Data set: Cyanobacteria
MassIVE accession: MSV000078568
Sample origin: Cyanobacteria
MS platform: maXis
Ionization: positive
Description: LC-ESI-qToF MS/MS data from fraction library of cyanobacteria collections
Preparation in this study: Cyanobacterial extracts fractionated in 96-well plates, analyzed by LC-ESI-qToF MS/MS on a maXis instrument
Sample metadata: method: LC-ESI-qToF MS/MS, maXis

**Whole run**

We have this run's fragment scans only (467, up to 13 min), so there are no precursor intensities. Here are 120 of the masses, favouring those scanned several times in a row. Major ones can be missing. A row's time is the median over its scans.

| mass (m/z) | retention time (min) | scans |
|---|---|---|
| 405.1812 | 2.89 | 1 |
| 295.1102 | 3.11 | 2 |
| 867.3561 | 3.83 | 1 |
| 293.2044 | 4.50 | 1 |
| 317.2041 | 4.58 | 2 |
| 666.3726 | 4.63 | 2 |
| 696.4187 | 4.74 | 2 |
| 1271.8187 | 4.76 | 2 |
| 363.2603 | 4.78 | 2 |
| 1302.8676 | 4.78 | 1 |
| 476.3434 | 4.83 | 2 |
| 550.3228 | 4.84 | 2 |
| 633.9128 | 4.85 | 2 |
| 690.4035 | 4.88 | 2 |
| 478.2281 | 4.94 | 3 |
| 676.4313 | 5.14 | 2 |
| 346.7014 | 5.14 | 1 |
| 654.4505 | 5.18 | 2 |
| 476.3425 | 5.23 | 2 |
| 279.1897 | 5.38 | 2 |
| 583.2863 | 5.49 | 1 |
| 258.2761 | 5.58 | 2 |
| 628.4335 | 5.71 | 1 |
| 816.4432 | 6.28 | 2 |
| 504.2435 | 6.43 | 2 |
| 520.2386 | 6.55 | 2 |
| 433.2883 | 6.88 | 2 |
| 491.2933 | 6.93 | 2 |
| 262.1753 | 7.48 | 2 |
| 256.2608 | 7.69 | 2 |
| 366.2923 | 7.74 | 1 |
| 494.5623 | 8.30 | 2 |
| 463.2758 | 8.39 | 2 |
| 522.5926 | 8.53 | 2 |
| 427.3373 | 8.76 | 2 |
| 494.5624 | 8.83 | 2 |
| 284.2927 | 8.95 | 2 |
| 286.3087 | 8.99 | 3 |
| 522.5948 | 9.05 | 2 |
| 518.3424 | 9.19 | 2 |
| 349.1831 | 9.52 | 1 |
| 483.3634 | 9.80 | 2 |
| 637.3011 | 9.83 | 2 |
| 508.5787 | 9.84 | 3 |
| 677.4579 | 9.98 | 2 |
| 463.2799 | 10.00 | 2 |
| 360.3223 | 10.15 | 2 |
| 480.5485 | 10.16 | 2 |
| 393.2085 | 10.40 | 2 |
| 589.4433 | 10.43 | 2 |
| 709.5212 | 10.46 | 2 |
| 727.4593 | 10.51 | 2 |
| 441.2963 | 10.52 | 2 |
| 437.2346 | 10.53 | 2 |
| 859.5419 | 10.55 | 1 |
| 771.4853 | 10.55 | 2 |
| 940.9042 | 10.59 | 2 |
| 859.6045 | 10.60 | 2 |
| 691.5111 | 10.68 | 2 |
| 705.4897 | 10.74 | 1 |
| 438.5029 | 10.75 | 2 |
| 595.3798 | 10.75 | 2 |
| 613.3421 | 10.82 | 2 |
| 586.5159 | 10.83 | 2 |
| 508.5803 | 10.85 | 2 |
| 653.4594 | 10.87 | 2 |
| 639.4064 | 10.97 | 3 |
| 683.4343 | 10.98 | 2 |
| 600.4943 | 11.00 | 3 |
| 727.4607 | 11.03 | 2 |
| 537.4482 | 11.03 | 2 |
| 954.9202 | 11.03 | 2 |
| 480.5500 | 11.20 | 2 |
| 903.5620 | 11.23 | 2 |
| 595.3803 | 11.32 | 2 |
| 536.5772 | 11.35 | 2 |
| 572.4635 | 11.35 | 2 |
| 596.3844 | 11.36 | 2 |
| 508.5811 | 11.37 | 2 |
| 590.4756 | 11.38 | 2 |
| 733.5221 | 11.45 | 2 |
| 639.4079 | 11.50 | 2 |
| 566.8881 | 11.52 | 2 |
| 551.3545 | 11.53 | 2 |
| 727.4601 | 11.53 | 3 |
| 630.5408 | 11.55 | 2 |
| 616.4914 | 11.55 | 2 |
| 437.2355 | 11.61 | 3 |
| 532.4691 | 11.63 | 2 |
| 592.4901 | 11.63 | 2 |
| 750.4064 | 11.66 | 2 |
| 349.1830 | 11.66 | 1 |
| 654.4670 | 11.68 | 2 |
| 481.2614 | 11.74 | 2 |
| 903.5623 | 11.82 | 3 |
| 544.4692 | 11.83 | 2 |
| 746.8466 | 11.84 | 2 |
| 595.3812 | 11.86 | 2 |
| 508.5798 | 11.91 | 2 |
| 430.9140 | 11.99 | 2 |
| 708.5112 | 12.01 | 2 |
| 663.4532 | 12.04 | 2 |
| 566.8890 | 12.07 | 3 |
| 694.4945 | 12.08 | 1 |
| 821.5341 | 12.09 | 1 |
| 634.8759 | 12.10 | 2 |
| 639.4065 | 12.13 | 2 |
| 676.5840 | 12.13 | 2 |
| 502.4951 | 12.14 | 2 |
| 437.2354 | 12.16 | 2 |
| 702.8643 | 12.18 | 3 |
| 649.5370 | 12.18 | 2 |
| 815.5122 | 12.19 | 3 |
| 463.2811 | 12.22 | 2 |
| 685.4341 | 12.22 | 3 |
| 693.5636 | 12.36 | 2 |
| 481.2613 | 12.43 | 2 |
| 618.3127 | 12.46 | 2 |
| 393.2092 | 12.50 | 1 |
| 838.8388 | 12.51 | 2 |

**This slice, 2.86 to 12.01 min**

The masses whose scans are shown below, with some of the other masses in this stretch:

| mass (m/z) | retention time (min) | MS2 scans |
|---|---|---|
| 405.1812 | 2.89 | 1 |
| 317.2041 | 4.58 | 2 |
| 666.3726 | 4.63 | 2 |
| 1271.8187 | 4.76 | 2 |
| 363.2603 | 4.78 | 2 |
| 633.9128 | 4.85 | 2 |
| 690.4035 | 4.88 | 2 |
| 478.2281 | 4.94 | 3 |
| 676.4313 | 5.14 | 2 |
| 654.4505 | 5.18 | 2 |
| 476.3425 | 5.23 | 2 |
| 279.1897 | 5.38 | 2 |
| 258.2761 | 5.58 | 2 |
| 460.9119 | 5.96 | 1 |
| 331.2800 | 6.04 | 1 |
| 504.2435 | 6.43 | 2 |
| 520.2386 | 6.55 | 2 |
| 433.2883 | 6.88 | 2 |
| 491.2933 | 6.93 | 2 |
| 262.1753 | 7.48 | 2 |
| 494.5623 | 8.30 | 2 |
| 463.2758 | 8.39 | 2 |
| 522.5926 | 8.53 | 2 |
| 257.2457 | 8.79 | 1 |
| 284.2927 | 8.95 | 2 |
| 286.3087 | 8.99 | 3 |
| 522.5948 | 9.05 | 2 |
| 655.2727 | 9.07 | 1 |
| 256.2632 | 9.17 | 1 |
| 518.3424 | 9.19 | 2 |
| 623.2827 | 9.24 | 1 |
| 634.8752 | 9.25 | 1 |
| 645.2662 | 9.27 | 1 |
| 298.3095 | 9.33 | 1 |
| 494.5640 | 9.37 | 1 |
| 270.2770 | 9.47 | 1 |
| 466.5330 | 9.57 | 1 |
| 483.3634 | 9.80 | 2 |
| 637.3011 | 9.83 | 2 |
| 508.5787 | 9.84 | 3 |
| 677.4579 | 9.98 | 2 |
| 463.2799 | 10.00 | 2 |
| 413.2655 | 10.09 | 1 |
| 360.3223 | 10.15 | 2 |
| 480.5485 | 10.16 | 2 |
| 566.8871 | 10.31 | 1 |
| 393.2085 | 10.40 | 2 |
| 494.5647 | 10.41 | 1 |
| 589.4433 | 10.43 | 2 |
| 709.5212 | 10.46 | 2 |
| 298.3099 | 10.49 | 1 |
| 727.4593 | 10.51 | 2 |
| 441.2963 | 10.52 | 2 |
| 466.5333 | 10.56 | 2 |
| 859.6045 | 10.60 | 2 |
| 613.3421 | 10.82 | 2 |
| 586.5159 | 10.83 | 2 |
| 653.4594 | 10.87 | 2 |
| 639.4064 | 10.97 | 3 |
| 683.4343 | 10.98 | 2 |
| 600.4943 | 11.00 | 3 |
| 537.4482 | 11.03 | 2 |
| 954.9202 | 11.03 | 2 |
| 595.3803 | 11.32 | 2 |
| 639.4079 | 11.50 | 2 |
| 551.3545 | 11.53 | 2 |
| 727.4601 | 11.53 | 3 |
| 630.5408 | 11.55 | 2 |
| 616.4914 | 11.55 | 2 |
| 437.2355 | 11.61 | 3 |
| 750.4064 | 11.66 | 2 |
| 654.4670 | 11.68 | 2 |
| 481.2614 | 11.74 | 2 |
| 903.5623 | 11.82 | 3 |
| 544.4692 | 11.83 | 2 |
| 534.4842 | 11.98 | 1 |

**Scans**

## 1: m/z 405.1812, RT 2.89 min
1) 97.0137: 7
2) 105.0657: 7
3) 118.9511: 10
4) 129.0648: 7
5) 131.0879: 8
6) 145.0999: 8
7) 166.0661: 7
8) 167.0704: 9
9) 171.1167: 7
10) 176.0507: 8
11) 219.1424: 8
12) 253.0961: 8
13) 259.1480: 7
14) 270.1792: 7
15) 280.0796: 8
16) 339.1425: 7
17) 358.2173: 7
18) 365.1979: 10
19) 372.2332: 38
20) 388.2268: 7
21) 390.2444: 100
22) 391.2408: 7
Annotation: Best ion formula, uncertain: C24H25N2O4+. Some main peaks are unassigned, so the spectrum may be mixed.

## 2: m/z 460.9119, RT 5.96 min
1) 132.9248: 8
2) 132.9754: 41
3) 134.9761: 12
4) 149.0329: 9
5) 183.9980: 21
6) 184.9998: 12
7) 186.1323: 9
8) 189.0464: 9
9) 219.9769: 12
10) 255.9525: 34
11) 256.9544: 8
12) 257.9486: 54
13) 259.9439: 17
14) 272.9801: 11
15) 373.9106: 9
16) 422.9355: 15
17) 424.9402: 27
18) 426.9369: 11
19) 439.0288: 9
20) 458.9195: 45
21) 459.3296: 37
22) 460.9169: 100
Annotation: Reads as inorganic or metal-containing ion. This scan alone may not settle the call.

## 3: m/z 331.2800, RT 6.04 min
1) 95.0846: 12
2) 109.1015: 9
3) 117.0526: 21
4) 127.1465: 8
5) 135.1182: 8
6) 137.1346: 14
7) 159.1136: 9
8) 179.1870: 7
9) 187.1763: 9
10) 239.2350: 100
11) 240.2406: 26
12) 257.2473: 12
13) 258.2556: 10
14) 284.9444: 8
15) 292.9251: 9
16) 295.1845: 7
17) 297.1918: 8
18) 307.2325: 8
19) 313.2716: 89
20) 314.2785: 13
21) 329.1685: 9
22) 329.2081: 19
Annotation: A weak lead: MG 16:0, C19H38O4, [M+H]+.
Peak formulas, by exact mass:
  313.2716 = C19H37O3+
  257.2473 = C16H33O2+
  239.2350 = C16H31O+
  135.1182 = C10H15+
  127.1465 = C9H19+
  109.1015 = C8H13+
  95.0846 = C7H11+

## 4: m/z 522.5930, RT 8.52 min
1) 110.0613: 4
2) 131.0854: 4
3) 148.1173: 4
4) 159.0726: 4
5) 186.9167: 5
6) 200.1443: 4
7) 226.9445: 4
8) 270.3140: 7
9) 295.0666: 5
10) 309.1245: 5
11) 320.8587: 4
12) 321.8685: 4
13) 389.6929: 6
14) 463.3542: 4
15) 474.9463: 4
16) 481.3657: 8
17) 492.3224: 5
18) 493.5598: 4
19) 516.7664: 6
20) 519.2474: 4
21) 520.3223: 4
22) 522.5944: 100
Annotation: Best ion formula, uncertain: C36H76N+. This scan alone may not settle the call.

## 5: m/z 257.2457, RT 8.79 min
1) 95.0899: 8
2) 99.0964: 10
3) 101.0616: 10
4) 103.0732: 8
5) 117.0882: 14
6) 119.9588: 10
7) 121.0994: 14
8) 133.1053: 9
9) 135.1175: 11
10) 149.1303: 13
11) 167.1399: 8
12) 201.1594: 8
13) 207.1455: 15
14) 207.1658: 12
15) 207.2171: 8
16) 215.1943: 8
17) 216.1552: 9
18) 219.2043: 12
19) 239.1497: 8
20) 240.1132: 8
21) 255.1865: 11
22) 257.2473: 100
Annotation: Best ion formula, uncertain: C16H33O2+. This scan alone may not settle the call.

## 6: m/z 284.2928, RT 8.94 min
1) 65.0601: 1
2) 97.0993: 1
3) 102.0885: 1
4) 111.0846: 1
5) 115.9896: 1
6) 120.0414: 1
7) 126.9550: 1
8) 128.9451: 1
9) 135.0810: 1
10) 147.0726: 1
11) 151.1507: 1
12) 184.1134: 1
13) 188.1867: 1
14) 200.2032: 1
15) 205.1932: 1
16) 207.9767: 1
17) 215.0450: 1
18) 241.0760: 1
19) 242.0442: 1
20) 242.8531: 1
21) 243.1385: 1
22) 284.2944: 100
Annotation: Best ion formula, uncertain: C18H38NO+. This scan alone may not settle the call.

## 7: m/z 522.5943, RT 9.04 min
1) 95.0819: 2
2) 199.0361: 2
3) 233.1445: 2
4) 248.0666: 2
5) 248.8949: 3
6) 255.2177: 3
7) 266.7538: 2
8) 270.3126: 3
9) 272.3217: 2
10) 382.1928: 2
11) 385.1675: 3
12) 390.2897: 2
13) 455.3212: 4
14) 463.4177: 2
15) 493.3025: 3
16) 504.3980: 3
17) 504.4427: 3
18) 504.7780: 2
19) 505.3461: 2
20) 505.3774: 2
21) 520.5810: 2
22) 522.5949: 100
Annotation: Best ion formula, uncertain: C36H76N+. This scan alone may not settle the call.

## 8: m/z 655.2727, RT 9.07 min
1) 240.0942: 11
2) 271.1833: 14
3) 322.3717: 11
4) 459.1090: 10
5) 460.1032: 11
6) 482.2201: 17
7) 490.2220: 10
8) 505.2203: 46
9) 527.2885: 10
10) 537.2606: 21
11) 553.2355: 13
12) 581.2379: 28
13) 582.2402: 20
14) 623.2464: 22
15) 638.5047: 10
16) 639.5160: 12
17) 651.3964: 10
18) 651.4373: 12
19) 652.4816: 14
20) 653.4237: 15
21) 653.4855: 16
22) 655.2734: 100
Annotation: Best ion formula, uncertain: C33H44NaO12+.

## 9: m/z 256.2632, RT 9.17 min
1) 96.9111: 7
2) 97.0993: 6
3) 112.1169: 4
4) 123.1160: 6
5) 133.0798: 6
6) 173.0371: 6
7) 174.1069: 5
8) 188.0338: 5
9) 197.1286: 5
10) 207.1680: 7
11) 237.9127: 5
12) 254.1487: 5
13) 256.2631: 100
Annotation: Best ion formula, uncertain: C16H34NO+. This scan alone may not settle the call.

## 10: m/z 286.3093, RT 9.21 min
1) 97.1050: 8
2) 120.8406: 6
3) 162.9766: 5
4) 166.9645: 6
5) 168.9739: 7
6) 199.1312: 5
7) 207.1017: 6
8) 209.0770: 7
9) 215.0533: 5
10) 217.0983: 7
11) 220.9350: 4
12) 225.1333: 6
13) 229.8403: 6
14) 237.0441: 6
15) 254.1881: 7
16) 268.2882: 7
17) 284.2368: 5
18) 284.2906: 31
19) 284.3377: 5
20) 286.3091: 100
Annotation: The ion is C18H40NO+. This scan alone may not settle the call.

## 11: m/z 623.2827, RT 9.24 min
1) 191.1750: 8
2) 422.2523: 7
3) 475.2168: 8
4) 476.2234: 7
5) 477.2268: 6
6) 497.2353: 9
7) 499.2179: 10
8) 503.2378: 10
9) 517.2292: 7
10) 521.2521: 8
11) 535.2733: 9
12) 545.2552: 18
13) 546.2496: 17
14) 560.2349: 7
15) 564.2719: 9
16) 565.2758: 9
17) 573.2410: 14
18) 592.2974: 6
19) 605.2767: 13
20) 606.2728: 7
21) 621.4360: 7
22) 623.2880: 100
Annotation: Likely formula C36H38N4O6 ([M+H]+, ion C36H39N4O6+). This scan alone may not settle the call.
Peak formulas, by exact mass:
  623.2880 = C36H39N4O6+ precursor
  605.2767 = C36H37N4O5+
  545.2552 = C34H33N4O3+
  535.2733 = C33H35N4O3+
  521.2521 = C32H33N4O3+
  499.2179 = C30H31N2O5+
  191.1750 = C9H23N2O2+

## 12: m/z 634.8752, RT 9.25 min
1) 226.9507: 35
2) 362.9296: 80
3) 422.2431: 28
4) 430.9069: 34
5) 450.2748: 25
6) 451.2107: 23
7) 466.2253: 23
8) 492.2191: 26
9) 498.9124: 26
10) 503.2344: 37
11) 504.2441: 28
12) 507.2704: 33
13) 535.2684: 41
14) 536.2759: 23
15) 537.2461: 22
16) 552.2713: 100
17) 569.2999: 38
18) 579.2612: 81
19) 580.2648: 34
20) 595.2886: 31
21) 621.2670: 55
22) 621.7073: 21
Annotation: Reads as salt cluster ion. This scan alone may not settle the call.

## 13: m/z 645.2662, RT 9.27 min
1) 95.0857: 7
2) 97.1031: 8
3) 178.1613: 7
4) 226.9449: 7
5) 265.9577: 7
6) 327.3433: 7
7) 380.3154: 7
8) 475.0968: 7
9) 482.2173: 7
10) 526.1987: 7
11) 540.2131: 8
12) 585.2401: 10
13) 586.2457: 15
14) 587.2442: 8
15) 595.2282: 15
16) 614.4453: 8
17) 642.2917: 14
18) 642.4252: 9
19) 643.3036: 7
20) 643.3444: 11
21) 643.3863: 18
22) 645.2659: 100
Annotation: Elutes with scan 11, and the two masses fit one molecule, C36H38N4O6, as [M+H]+ there and [M+Na]+ here. So this ion is probably C36H38N4NaO6+.

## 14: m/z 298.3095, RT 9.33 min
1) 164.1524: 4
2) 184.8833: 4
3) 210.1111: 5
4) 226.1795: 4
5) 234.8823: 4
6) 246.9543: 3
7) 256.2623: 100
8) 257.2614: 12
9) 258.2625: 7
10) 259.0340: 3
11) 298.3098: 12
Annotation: Likely formula C19H39NO ([M+H]+, ion C19H40NO+). This scan alone may not settle the call.
Peak formulas, by exact mass:
  298.3098 = C19H40NO+ precursor
  256.2623 = C16H34NO+

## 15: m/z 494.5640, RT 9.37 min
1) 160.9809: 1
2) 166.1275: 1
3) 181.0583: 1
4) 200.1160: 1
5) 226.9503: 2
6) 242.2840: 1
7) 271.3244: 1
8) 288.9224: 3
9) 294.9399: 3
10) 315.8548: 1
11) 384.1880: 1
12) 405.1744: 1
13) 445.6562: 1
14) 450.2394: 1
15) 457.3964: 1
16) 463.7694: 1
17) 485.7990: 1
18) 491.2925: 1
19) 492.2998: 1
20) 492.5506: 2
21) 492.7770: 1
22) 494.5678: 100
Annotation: Best ion formula, uncertain: C34H72N+. This scan alone may not settle the call.

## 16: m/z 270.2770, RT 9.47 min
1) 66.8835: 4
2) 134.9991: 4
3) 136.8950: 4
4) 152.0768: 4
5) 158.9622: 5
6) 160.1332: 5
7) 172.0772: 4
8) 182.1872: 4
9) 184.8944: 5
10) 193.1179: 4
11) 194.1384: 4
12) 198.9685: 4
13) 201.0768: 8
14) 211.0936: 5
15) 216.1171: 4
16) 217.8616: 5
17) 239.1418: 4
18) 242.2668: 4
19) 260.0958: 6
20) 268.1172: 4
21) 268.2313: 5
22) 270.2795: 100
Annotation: Best ion formula, uncertain: C17H36NO+. This scan alone may not settle the call.

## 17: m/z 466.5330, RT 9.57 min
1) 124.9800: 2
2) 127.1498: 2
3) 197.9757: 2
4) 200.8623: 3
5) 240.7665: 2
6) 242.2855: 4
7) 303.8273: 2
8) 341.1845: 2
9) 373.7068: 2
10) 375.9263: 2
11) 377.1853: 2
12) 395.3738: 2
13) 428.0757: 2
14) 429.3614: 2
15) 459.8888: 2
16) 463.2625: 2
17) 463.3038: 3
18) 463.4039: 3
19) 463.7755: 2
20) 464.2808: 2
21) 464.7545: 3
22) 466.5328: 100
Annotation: Best ion formula, uncertain: C32H68N+. This scan alone may not settle the call.

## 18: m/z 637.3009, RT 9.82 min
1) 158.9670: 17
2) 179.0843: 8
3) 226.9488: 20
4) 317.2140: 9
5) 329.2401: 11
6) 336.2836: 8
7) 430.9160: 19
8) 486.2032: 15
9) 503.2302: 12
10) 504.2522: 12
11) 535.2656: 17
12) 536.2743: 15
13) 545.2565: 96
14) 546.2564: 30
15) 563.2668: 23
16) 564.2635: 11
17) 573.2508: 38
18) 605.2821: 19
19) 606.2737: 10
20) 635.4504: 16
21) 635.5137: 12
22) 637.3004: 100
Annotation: Likely formula C37H40N4O6 ([M+H]+, ion C37H41N4O6+). Class: Tetrapyrroles and derivatives. This scan alone may not settle the call.
Possible structures for C37H40N4O6 [M+H]+ (probability):
  0.30 C=Cc1c(C)c2cc3[nH]c(cc4nc(c(CC(=O)OC)c5nc(cc1[nH]2)C(C)=C5C(=O)OC)C(CCC(=O)OC)C4C)c(C)c3C=C
  0.03 C=Cc1cc2cc3[nH]c(cc4nc(cc5nc(cc1[nH]2)C(C)=C5CCC(=O)OC)C(CCC(=O)OC)=C4C)c(C)c3CCC(=O)OC
  0.67 other
Peak formulas, by exact mass:
  637.3004 = C37H41N4O6+ precursor
  605.2821 = C36H37N4O5+
  573.2508 = C35H33N4O4+
  563.2668 = C34H35N4O4+
  546.2564 = C31H36N3O6+
  545.2565 = C34H33N4O3+
  535.2656 = C33H35N4O3+
  179.0843 = C14H11+

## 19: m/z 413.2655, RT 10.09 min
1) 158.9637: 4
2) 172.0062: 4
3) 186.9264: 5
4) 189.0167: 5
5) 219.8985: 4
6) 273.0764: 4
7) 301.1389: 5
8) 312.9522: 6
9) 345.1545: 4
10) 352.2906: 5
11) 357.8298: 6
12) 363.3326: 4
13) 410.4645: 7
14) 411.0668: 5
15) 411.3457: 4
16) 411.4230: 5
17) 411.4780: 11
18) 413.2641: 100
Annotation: Best ion formula, uncertain: C24H38NaO4+. This scan alone may not settle the call.

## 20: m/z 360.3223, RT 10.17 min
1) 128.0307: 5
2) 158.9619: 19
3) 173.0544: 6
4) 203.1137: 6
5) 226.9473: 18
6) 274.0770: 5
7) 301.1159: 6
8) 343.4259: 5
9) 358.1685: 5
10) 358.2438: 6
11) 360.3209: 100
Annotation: Best ion formula, uncertain: C22H43NNaO+. Another ion of the same compound would help confirm this.

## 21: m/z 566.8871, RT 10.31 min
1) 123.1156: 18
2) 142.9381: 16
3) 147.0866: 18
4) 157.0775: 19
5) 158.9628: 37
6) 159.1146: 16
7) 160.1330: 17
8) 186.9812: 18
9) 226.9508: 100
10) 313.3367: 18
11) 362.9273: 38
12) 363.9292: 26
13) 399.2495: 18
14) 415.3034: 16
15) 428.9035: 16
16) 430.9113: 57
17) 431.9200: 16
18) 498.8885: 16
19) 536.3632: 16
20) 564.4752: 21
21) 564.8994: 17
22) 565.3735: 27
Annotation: Reads as salt cluster ion. This scan alone may not settle the call.

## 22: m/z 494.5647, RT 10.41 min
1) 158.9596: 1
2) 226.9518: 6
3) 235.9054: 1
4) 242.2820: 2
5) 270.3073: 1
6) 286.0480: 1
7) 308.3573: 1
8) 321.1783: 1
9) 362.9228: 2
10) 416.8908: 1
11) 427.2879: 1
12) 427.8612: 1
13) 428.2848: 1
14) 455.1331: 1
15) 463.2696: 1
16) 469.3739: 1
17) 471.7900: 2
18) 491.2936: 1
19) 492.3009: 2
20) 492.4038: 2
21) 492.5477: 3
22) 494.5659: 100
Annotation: Best ion formula, uncertain: C34H72N+. This scan alone may not settle the call.

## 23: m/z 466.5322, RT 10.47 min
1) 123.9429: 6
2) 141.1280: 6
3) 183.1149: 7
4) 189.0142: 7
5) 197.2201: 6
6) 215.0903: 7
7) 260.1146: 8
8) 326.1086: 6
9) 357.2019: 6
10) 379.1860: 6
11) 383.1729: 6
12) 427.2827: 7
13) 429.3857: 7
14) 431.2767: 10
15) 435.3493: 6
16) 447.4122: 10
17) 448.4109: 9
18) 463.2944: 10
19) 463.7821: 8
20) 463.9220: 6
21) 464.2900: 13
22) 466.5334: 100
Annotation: Best ion formula, uncertain: C32H68N+. This scan alone may not settle the call.

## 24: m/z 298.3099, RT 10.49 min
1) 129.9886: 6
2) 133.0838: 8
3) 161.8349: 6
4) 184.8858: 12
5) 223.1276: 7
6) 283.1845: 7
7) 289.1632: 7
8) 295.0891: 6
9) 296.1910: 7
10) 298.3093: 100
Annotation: Best ion formula, uncertain: C19H40NO+.

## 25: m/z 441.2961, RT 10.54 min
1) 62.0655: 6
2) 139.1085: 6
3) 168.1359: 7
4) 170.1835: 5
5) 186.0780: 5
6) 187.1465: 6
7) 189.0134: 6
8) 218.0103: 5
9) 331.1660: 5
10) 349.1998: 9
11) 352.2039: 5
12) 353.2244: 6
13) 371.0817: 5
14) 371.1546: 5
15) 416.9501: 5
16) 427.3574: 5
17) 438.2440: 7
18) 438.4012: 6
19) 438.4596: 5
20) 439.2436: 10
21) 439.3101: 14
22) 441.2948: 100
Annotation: Best ion formula, uncertain: C26H42NaO4+. This scan alone may not settle the call.

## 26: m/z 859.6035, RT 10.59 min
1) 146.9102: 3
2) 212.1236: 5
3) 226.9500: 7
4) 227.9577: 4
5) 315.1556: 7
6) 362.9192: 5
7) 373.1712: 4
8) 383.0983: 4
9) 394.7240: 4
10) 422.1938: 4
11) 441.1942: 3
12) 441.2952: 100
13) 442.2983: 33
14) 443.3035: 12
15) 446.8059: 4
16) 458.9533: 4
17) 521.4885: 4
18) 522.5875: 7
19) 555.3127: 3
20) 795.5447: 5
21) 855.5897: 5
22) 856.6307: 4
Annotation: The ion is C52H84NaO8+. This scan alone may not settle the call.

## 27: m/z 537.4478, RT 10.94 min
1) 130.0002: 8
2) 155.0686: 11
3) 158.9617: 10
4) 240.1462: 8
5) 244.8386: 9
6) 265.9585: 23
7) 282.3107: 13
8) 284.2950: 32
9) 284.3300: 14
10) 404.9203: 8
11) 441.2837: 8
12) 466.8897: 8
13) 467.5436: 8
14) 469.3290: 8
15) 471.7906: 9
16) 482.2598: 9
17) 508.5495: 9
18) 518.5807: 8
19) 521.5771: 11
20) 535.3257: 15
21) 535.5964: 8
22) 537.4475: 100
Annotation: Best ion formula, uncertain: C33H61O5+. This scan alone may not settle the call.

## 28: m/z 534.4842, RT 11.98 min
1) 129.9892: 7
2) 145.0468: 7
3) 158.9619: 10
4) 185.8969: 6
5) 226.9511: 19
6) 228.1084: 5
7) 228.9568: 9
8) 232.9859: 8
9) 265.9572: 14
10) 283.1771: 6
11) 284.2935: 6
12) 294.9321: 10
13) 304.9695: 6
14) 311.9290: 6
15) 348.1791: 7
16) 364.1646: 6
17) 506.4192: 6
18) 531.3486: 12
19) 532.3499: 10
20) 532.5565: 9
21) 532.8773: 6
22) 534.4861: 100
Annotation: Best ion formula, uncertain: C34H64NO3+. This scan alone may not settle the call.

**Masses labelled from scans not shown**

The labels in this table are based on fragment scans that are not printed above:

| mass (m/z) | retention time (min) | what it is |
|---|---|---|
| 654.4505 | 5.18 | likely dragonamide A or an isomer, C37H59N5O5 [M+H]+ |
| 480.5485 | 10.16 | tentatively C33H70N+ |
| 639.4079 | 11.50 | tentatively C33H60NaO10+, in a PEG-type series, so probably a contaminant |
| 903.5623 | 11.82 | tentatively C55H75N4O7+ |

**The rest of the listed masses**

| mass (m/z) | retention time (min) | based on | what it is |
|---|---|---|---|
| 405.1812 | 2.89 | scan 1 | tentatively C24H25N2O4+ (the spectrum may be mixed) |
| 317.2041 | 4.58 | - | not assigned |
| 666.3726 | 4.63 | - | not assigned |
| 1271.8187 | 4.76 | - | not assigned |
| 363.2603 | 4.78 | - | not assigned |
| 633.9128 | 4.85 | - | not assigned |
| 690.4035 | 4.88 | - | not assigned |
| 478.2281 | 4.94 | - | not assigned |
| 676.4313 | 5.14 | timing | probably [M+Na]+ of the molecule that gives 654.4505 (likely dragonamide A or an isomer) |
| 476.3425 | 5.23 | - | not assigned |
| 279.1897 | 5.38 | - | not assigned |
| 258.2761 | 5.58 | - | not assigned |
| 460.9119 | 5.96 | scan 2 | probably an inorganic or metal-containing ion |
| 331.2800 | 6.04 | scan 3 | tentatively MG 16:0, C19H38O4 [M+H]+ |
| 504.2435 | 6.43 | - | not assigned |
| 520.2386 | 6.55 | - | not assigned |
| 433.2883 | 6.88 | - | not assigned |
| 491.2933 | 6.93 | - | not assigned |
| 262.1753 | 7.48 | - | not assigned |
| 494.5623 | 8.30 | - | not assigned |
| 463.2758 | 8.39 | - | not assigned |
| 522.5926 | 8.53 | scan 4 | tentatively C36H76N+ |
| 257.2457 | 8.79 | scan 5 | tentatively C16H33O2+ |
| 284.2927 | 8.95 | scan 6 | tentatively C18H38NO+ |
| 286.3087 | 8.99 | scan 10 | probably C18H40NO+ |
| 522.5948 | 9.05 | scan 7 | tentatively C36H76N+ |
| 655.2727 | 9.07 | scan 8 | tentatively C33H44NaO12+ |
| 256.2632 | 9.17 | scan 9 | tentatively C16H34NO+ |
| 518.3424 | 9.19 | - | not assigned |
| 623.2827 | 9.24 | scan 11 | probably C36H38N4O6 [M+H]+ |
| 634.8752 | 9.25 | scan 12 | probably a salt cluster ion |
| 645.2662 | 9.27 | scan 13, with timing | probably [M+Na]+ of the molecule that gives 623.2827 (C36H38N4O6) |
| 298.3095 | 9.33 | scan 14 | probably C19H39NO [M+H]+ |
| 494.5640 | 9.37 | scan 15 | tentatively C34H72N+ |
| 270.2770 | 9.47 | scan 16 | tentatively C17H36NO+ |
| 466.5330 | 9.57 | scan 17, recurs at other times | tentatively C32H68N+ (perhaps background, or a peak's tail) |
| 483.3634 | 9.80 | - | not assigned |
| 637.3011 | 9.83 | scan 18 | probably C37H40N4O6 [M+H]+ |
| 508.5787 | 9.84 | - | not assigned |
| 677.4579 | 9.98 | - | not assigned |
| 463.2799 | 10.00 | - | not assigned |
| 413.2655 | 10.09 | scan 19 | tentatively C24H38NaO4+ |
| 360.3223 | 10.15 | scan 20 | tentatively C22H43NNaO+ |
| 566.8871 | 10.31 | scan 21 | probably a salt cluster ion |
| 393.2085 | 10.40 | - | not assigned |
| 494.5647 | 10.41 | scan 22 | tentatively C34H72N+ |
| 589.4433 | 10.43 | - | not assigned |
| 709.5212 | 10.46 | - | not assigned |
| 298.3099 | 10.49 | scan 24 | tentatively C19H40NO+ |
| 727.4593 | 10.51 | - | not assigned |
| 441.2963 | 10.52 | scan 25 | tentatively C26H42NaO4+ |
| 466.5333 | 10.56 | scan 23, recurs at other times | tentatively C32H68N+ (perhaps background, or a peak's tail) |
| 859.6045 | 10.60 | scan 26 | probably C52H84NaO8+ |
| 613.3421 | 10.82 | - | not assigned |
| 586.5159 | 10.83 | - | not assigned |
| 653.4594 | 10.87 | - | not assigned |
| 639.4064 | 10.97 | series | probably a PEG-type polymer or detergent, one of a series 44.026 Da apart in neutral mass |
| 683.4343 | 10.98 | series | probably a PEG-type polymer or detergent, one of a series 44.026 Da apart in neutral mass |
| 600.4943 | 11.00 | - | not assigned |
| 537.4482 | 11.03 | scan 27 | tentatively C33H61O5+ |
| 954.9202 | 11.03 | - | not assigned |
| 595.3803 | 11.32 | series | probably a PEG-type polymer or detergent, one of a series 44.026 Da apart in neutral mass |
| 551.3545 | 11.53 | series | probably a PEG-type polymer or detergent, one of a series 44.026 Da apart in neutral mass |
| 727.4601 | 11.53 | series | probably a PEG-type polymer or detergent, one of a series 44.026 Da apart in neutral mass |
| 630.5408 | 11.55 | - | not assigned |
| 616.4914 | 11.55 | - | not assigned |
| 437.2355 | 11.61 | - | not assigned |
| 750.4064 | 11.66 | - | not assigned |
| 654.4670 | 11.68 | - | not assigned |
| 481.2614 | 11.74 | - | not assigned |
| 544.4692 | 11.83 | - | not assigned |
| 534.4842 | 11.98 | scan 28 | tentatively C34H64NO3+ |

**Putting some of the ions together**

- At 5.18 min, 2 masses probably come from one molecule, likely dragonamide A or an isomer (C37H59N5O5): 654.4505 [M+H]+ and 676.4313 [M+Na]+.
- At 9.24 min, 2 masses probably come from one molecule, C36H38N4O6: 623.2827 [M+H]+ and 645.2662 [M+Na]+.